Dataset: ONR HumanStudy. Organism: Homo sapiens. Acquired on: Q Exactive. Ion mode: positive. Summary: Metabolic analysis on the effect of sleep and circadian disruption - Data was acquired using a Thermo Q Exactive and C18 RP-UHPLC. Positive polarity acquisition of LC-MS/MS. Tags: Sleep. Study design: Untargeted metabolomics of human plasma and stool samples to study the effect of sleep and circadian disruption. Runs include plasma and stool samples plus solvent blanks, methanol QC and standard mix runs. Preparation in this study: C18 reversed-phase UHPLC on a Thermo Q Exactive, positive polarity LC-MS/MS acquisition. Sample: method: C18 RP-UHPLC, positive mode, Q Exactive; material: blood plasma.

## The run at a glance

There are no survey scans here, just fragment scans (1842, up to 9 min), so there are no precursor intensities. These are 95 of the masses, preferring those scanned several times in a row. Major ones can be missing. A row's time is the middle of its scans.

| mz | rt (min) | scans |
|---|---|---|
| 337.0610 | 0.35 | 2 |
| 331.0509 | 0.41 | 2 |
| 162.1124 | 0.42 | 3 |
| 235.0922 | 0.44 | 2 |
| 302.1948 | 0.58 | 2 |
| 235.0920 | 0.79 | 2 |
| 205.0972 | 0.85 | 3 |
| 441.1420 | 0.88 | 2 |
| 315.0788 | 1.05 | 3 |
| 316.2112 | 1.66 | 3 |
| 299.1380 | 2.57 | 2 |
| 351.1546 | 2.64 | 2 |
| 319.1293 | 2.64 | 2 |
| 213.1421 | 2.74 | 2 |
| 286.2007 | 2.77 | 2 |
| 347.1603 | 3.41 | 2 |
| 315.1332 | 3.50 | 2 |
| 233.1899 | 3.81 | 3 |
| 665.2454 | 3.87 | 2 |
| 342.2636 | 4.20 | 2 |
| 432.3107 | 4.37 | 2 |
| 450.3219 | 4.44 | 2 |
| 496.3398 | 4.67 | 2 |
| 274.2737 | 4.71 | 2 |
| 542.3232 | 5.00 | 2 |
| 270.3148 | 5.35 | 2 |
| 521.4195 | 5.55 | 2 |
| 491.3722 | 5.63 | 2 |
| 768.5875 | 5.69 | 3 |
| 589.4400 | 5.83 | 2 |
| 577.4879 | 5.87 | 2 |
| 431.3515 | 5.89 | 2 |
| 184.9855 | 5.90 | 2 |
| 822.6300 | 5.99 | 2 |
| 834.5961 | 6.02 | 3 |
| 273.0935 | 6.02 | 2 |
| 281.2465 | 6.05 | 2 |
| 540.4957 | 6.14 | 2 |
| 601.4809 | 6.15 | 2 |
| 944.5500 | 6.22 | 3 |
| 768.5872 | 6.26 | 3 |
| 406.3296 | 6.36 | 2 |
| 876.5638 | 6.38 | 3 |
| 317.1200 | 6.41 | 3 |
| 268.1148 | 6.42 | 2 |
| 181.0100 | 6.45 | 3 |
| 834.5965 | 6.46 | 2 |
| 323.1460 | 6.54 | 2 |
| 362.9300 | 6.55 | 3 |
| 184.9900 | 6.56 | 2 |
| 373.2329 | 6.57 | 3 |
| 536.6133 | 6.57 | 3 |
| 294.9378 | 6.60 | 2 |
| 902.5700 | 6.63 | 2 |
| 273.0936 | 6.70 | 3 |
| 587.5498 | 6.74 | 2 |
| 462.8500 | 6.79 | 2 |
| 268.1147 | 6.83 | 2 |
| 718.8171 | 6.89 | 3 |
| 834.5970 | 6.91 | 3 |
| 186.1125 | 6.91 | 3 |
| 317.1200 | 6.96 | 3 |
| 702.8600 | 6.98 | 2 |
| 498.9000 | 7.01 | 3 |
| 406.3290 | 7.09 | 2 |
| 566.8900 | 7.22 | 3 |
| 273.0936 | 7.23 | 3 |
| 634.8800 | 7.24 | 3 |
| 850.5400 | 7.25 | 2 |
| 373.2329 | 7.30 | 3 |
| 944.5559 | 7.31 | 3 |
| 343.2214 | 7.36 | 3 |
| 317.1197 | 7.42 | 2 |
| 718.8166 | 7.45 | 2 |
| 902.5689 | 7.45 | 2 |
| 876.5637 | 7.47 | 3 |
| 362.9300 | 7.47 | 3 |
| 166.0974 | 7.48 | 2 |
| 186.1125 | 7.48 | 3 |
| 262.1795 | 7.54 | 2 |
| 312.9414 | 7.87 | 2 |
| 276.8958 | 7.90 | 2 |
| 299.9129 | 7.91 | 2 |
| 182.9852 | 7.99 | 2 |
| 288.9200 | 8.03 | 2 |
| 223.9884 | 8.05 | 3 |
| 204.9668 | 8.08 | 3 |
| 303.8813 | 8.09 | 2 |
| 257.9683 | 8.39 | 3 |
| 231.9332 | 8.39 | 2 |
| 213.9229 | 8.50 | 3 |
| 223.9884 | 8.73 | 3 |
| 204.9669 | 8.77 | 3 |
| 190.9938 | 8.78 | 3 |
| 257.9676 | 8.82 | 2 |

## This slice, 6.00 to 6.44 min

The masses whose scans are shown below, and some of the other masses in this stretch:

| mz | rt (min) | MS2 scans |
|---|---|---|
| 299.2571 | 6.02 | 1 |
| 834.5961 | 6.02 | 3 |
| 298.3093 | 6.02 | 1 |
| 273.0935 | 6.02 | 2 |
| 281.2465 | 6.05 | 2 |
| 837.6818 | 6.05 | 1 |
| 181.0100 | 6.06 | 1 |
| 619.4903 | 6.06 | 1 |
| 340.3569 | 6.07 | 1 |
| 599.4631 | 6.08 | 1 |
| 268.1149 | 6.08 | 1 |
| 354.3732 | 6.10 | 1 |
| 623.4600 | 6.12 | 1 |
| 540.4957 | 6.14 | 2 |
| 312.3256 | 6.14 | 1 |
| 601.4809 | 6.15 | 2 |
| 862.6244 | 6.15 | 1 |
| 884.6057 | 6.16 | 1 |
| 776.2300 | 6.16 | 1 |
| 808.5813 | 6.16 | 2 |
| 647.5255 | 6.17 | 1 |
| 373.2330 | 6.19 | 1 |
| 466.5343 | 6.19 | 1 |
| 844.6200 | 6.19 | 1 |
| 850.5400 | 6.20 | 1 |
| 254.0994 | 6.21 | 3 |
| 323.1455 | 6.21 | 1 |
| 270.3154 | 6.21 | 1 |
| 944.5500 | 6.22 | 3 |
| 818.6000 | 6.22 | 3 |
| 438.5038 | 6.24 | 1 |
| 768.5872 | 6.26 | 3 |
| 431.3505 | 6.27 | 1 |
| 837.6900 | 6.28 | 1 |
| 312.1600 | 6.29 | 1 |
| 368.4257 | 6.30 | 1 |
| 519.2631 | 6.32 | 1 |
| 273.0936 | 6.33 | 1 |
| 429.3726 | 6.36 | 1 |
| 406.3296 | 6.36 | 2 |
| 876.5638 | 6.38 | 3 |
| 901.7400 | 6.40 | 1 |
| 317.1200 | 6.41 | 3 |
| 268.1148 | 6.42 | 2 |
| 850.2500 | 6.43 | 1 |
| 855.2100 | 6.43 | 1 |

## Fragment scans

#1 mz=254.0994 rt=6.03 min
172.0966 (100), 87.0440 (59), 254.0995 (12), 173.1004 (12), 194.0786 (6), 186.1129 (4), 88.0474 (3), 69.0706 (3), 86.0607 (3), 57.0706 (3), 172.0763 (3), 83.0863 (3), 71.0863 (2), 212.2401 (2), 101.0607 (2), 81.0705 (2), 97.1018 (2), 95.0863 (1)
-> Tentatively 2-[acetyl(2-acetyloxyethyl)amino]ethyl acetate, CC(=O)OCCN(CCOC(C)=O)C(C)=O (C10H17NO5, [M+Na]+). (p = 0.64).
Candidates for C10H17NO5 [M+Na]+, with the chance of each: 2-[acetyl(2-acetyloxyethyl)amino]ethyl acetate, CC(=O)OCCN(CCOC(C)=O)C(C)=O 64%; something else 36%
Peaks: m/z 254.0995 precursor; m/z 194.0786 C8H13NNaO3+ (loss of C2H4O2); m/z 186.1129 C9H16NO3+ (loss of CHNaO2); m/z 172.0966 C8H14NO3+ (loss of C2H3NaO2); m/z 87.0440 C4H7O2+ (loss of C6H10NNaO3)

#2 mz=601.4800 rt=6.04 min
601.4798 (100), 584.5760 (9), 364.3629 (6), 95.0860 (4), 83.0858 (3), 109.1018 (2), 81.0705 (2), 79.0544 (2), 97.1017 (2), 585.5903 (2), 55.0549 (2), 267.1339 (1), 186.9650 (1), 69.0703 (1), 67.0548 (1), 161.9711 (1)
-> Composition C36H66NaO5+; not identified further. This ion alone may not settle the call.

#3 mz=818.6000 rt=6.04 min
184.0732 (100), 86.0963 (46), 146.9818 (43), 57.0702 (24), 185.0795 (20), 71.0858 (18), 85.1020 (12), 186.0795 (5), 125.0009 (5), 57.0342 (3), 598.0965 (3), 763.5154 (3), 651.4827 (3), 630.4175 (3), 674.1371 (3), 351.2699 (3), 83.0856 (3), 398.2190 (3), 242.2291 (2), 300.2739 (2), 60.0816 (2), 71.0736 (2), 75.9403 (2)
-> Low-mass fragments fit 86.0963 C5H12N+, 85.1020 C6H13+, 71.0858 C5H11+, 57.0702 C4H9+.

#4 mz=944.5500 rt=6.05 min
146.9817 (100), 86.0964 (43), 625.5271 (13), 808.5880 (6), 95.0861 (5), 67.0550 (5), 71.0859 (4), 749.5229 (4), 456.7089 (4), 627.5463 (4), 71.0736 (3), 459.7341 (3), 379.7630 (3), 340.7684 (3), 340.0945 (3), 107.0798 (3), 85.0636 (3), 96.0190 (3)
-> Low-mass fragments fit 95.0861 C7H11+, 86.0964 C5H12N+, 67.0550 C5H7+. Commonly read as 86.0964 (leucine or isoleucine immonium), though other structures fit.

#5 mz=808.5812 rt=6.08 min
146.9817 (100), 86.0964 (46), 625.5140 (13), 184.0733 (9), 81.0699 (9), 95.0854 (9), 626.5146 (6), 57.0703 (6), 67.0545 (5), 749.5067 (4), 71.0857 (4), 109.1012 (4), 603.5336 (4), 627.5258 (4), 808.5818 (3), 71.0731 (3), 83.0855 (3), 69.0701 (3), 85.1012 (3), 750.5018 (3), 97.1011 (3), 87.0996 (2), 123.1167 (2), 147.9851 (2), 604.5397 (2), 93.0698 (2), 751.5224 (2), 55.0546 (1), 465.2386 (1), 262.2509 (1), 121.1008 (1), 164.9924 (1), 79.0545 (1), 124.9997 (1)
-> Likely formula C44H84NO8P ([M+Na]+, ion C44H84NNaO8P+). (p = 0.73).
Peaks: m/z 808.5818 precursor; m/z 749.5067 C41H75NaO8P+ (loss of C3H9N); m/z 146.9817 C2H5NaO4P+; m/z 109.1012 C8H13+; m/z 95.0854 C7H11+; m/z 86.0964 C5H12N+; m/z 81.0699 C6H9+; m/z 71.0857 C5H11+; m/z 67.0545 C5H7+; m/z 57.0703 C4H9+

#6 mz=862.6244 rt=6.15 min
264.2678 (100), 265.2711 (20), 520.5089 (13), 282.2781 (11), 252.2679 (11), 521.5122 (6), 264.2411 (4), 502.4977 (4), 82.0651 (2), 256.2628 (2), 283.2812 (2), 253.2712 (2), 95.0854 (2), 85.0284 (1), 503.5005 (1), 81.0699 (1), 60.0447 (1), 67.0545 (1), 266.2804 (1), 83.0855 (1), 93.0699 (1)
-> C46H87NO13, seen as [M+H]+: Hex2Cer 18:1;O2/16:0.
Peaks: m/z 520.5089 C34H66NO2+; m/z 502.4977 C34H64NO+; m/z 282.2781 C18H36NO+; m/z 264.2678 C18H34N+; m/z 256.2628 C16H34NO+; m/z 252.2679 C17H34N+; m/z 95.0854 C7H11+; m/z 93.0699 C7H9+; m/z 85.0284 C4H5O2+; m/z 82.0651 C5H8N+

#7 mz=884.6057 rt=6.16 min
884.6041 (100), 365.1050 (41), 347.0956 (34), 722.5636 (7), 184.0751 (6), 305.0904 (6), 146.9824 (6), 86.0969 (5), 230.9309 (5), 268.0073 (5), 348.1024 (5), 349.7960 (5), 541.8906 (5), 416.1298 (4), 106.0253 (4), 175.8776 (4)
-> Comes out with scan 6, and together they fit one molecule, C46H87NO13, as [M+H]+ there and [M+Na]+ here. Probably Hex2Cer 34:1;O2, C46H87NO13, as [M+Na]+. (p = 0.88).
Peaks: m/z 884.6041 precursor; m/z 365.1050 C12H22NaO11+; m/z 305.0904 C15H15NO6+•; m/z 184.0751 C12H10NO+; m/z 106.0253 C4H5NNaO+; m/z 86.0969 C5H12N+

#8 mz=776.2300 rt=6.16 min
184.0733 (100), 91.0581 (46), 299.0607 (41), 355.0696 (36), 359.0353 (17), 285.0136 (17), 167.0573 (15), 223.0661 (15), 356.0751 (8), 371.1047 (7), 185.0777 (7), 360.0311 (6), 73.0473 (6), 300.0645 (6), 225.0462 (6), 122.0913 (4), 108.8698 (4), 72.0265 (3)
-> Reads as siloxane background ion. (p = 0.95)

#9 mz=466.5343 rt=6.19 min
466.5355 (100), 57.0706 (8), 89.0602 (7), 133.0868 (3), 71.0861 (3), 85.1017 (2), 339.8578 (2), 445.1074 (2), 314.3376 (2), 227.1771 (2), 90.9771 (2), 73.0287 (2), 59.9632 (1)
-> Ion formula probably C32H68N+.

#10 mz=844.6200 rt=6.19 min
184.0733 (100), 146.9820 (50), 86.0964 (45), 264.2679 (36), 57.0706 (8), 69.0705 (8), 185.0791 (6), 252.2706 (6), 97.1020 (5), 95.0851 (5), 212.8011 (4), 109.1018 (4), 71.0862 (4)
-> Tentatively the lipid PC O-42:8 (C50H86NO7P, [M+H]+). (p = 0.54).
Peaks: m/z 264.2679 C18H34N+; m/z 184.0733 C5H15NO4P+; m/z 109.1018 C8H13+; m/z 97.1020 C7H13+; m/z 95.0851 C7H11+; m/z 86.0964 C5H12N+; m/z 71.0862 C5H11+; m/z 69.0705 C5H9+; m/z 57.0706 C4H9+

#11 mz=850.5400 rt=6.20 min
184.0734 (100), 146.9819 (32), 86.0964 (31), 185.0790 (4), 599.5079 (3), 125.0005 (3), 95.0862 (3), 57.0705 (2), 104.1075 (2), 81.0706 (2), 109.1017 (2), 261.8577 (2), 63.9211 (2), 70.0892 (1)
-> Ion formula probably C48H78NNaO8P+. This ion alone may not settle the call. (p = 0.58).
Peaks: m/z 146.9819 C2H5NaO4P+; m/z 86.0964 C5H12N+

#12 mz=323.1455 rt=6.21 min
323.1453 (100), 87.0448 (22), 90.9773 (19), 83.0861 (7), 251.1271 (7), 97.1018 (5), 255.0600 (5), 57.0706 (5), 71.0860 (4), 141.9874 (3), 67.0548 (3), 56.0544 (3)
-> Low-mass fragments fit 97.1018 C7H13+, 87.0448 C4H7O2+, 83.0861 C6H11+, 71.0860 C5H11+, 67.0548 C5H7+, 57.0706 C4H9+.

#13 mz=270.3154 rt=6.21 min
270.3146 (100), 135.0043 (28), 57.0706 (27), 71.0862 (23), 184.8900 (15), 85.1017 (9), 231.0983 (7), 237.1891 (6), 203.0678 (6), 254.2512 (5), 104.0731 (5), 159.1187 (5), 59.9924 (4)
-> Composition C18H40N+; not identified further. This scan alone may not settle the call.

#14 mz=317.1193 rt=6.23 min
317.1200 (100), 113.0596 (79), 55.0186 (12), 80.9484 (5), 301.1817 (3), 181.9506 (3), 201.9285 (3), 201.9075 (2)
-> Ion formula probably C12H22NaO8+. This ion alone may not settle the call. (p = 0.59).
Peaks: m/z 317.1200 precursor; m/z 113.0596 C6H9O2+; m/z 55.0186 C3H3O+

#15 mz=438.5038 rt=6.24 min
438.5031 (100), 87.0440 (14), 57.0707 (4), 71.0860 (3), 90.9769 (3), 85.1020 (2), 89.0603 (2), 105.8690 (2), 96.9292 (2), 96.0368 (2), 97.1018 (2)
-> Ion formula probably C30H64N+. This scan alone may not settle the call.

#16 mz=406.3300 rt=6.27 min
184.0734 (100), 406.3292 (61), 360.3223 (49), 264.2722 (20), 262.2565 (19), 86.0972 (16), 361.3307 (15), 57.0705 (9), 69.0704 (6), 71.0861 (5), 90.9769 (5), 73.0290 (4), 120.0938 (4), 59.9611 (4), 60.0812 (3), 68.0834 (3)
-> Low-mass fragments fit 86.0972 C5H12N+, 71.0861 C5H11+, 69.0704 C5H9+, 57.0705 C4H9+.

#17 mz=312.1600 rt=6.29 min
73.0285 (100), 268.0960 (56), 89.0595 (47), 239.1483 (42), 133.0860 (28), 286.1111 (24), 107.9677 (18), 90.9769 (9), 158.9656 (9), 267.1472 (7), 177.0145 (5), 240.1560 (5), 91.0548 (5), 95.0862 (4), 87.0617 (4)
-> Low-mass fragments fit 133.0860 C6H13O3+, 89.0595 C4H9O2+, 73.0285 C3H5O2+. Commonly read as 133.0860 (polyethylene glycol unit), 89.0595 (polyethylene glycol unit), though other structures fit.

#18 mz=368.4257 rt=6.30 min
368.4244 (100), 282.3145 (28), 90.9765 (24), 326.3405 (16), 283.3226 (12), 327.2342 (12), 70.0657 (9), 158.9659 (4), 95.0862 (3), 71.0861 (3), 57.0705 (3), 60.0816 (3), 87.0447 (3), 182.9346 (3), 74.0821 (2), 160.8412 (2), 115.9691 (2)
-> Ion formula probably C25H54N+. This scan alone may not settle the call.

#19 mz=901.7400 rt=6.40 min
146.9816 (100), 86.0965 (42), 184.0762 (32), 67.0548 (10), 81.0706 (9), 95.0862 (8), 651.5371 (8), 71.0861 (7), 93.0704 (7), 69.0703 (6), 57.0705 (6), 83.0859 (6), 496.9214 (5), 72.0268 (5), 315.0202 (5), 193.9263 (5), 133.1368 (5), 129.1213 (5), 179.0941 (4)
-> Low-mass fragments fit 95.0862 C7H11+, 93.0704 C7H9+, 86.0965 C5H12N+, 83.0859 C6H11+, 81.0706 C6H9+, 71.0861 C5H11+, 69.0703 C5H9+, 67.0548 C5H7+, 57.0705 C4H9+.

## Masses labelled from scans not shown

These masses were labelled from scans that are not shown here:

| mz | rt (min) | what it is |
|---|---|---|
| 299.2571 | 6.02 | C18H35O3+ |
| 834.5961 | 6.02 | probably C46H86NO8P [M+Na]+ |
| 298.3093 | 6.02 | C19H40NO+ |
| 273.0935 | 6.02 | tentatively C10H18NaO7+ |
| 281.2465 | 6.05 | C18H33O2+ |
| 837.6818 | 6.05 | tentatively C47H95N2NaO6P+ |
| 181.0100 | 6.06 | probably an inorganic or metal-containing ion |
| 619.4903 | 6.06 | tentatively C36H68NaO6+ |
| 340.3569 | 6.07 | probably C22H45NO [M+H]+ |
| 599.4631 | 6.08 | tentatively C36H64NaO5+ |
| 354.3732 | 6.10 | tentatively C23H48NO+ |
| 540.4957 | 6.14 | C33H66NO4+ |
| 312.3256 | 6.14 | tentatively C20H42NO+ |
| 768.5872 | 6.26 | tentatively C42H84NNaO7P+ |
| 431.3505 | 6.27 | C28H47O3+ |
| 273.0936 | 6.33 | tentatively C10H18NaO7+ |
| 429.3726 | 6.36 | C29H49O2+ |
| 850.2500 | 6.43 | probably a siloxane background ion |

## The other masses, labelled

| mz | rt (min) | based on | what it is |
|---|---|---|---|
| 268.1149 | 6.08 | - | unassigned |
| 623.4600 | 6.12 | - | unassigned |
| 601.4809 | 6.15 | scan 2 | probably C36H66NaO5+ |
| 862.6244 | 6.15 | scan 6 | putatively Hex2Cer 18:1;O2/16:0, C46H87NO13 [M+H]+ |
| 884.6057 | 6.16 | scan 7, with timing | probably [M+Na]+ of the molecule that gives 862.6244 (putatively Hex2Cer 18:1;O2/16:0) |
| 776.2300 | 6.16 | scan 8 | probably a siloxane background ion |
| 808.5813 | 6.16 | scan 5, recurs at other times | probably C44H84NO8P [M+Na]+ (perhaps background, or a peak's tail) |
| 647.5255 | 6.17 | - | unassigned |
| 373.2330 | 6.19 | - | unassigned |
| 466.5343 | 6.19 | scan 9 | tentatively C32H68N+ |
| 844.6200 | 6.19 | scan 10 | tentatively PC O-42:8, C50H86NO7P [M+H]+ |
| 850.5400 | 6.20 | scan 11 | tentatively C48H78NNaO8P+ |
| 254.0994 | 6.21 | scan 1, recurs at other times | tentatively 2-[acetyl(2-acetyloxyethyl)amino]ethyl acetate, C10H17NO5 [M+Na]+, usually a lab contaminant (perhaps background, or a peak's tail) |
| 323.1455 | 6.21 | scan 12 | unassigned |
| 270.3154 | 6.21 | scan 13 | probably C18H40N+ |
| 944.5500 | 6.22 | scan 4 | unassigned |
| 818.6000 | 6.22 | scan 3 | unassigned |
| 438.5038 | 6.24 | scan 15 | tentatively C30H64N+ |
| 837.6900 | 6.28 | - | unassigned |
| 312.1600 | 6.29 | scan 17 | unassigned |
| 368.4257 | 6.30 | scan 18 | tentatively C25H54N+ |
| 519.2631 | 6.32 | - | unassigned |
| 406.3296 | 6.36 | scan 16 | unassigned |
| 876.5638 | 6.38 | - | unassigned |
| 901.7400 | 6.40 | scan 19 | unassigned |
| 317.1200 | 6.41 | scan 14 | tentatively C12H22NaO8+ |
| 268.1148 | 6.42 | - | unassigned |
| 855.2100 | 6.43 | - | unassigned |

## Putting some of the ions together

- At 6.15 min, 2 masses probably come from one molecule, putatively Hex2Cer 18:1;O2/16:0 (C46H87NO13): 862.6244 [M+H]+ and 884.6057 [M+Na]+.